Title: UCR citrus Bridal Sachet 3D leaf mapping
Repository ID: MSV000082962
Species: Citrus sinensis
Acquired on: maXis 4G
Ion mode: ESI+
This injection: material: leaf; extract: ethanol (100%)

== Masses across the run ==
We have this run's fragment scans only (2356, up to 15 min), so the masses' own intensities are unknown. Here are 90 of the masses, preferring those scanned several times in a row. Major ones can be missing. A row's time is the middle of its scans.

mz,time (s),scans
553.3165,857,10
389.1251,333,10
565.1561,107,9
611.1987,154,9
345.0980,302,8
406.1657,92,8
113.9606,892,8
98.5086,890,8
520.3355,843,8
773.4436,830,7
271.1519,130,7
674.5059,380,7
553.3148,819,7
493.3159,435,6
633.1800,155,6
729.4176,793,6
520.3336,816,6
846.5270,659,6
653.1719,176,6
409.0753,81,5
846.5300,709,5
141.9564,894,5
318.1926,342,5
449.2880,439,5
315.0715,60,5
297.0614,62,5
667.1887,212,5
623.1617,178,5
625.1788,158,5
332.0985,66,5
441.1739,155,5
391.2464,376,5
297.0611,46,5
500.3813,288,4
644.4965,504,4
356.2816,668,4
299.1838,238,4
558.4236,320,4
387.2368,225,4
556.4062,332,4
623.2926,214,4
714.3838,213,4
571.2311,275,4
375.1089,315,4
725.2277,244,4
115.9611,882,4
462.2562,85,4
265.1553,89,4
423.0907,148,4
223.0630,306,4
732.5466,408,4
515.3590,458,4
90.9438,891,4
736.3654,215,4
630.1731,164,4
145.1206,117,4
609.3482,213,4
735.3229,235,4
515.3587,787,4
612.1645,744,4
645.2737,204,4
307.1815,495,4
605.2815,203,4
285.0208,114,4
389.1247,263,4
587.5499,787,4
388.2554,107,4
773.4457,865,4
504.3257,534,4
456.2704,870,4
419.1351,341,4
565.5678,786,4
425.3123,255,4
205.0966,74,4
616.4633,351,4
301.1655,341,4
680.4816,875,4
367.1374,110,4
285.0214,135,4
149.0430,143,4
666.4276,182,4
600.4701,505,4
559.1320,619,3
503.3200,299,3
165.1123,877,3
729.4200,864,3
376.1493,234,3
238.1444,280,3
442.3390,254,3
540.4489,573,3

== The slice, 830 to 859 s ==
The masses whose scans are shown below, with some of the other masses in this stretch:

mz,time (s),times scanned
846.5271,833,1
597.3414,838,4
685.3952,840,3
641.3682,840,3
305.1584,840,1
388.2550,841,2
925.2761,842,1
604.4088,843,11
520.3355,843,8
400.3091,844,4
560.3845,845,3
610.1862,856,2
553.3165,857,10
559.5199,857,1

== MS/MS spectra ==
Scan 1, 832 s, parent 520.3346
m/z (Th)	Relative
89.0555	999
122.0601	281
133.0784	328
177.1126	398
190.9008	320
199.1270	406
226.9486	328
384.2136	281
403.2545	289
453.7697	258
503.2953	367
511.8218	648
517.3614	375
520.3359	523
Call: Tentative composition C22H50NO12+. A better scan would help confirm this. Much of the strong signal is not assigned to this ion.

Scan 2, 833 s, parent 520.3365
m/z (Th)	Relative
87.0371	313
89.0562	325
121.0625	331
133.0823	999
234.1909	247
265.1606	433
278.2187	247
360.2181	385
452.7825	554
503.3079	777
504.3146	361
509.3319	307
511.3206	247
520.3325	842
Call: Tentative composition C22H50NO12+. A better scan would help confirm this. Much of the strong signal is not assigned to this ion.

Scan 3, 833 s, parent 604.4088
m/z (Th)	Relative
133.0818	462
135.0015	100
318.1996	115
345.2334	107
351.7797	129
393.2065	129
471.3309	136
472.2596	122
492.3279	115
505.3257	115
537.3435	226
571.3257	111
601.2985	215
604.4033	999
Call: Tentative composition C28H62NO10S+. The call may need more than this one scan.

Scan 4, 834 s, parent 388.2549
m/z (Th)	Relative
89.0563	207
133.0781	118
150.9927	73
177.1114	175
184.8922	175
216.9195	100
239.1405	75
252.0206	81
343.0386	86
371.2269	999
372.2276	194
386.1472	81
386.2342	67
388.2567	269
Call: Likely Octaethylene glycol, OCCOCCOCCOCCOCCOCCOCCOCCO (C16H34O9, [M+NH4]+). A better scan would help confirm this. Estimated probability 0.85.
Annotated peaks:
- 177.1114: C8H17O4+
- 371.2269: C16H35O9+ loss of NH3
- 388.2567: precursor
Ranked candidates for C16H34O9 [M+NH4]+:
- Octaethylene glycol, OCCOCCOCCOCCOCCOCCOCCOCCO 0.85
- other 0.15

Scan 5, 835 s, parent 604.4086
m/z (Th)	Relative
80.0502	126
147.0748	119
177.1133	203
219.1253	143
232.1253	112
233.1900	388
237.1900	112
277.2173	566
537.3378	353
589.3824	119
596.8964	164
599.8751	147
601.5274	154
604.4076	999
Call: Low-mass fragments fit 147.0748 C5H11N2O3+, 80.0502 C5H6N+.

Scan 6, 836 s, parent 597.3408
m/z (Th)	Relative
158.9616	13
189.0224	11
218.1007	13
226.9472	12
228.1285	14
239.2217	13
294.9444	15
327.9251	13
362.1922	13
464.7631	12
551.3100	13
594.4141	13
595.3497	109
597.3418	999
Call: The ion is C30H54KO9+. Another ion of the same compound would help confirm this.

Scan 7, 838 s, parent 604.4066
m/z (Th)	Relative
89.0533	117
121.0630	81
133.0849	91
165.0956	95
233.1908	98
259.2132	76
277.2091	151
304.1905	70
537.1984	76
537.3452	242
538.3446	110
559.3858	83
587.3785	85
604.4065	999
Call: Neutral losses: NH3 to 587.3785, CH3NO to 559.3858.

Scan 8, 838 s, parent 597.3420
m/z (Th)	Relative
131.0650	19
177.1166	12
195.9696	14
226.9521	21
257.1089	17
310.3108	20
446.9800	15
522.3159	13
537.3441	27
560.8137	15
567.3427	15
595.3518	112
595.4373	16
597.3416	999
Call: The ion is C30H54KO9+. Another ion of the same compound would help confirm this.

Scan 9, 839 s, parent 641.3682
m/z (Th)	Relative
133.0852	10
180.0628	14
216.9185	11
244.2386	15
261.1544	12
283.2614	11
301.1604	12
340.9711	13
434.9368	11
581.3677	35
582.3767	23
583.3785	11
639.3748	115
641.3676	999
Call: The ion is C32H58KO10+. Another ion of the same compound would help confirm this.

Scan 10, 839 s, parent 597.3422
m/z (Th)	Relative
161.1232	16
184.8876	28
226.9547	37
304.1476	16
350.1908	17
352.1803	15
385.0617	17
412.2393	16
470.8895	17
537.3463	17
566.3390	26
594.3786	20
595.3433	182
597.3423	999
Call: The ion is C30H54KO9+. Another ion of the same compound would help confirm this.

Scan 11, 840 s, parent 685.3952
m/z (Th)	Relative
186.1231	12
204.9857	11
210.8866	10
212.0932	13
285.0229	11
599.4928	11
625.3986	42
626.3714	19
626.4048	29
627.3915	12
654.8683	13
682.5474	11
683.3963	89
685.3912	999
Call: The ion is C34H62KO11+. Another ion of the same compound would help confirm this.

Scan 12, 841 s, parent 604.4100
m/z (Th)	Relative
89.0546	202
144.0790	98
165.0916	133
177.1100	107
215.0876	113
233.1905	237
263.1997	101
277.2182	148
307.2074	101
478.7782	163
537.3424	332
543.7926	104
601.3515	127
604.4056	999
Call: Tentative composition C28H62NO10S+. The call may need more than this one scan.

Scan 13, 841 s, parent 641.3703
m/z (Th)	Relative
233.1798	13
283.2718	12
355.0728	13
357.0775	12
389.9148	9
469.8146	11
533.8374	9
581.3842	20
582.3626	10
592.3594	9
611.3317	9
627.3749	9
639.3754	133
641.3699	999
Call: The ion is C32H58KO10+. Another ion of the same compound would help confirm this.

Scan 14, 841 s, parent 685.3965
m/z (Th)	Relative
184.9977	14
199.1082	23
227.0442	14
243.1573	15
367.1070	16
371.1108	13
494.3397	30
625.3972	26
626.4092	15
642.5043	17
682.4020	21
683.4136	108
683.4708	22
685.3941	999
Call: Tentative composition C34H62KO11+. Another ion of the same compound would help confirm this.

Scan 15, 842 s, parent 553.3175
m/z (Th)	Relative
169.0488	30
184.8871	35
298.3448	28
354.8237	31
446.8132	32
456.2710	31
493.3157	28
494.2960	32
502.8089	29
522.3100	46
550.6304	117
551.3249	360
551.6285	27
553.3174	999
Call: Tentative composition C28H50KO8+. Another ion of the same compound would help confirm this.

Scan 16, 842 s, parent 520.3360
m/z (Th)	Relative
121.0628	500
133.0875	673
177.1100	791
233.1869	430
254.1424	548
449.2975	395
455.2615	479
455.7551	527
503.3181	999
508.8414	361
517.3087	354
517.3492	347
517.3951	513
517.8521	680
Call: Tentative composition C22H50NO12+. A better scan would help confirm this. Much of the strong signal is not assigned to this ion.

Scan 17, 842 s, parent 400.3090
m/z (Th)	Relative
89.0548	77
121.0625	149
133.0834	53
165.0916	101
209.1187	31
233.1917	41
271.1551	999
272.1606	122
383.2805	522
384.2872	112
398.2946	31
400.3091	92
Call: Tentatively Triton X-45(n=4), CC(C)(C)CC(C)(C)c1ccc(OCCOCCOCCOCCO)cc1 (C22H38O5, [M+NH4]+). Estimated probability 0.67. Class: Benzene and substituted derivatives.
Annotated peaks:
- 165.0916: C10H13O2+
- 271.1551: C14H23O5+ loss of C8H19N
- 383.2805: C22H39O5+ loss of NH3
Ranked candidates for C22H38O5 [M+NH4]+:
- Triton X-45(n=4), CC(C)(C)CC(C)(C)c1ccc(OCCOCCOCCOCCO)cc1 0.67
- CCCCCC(C)(C)c1ccc(OCCOCCOCCOCCO)cc1 0.03
- other 0.30

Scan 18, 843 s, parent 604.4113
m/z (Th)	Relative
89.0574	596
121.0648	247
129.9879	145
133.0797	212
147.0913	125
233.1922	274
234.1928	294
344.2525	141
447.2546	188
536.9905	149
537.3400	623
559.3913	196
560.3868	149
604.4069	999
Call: Neutral losses: CH3NO to 559.3913.

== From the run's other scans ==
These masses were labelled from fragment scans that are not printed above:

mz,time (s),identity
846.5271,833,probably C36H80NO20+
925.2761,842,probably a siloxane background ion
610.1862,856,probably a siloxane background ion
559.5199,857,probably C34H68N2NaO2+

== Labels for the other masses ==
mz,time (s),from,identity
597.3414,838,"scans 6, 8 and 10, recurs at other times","probably C30H54KO9+ (perhaps background, or a peak's tail)"
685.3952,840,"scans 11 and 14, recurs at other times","probably C34H62KO11+ (perhaps background, or a peak's tail)"
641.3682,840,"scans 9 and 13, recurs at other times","probably C32H58KO10+ (perhaps background, or a peak's tail)"
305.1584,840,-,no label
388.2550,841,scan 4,"likely Octaethylene glycol, C16H34O9 [M+NH4]+, usually a lab contaminant"
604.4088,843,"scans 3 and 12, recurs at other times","tentatively C28H62NO10S+ (perhaps background, or a peak's tail)"
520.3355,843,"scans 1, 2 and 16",tentatively C22H50NO12+ (the spectrum may be mixed)
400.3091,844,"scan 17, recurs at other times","tentatively Triton X-45(n=4), C22H38O5 [M+NH4]+, usually a lab contaminant (perhaps background, or a peak's tail)"
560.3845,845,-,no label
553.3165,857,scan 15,tentatively C28H50KO8+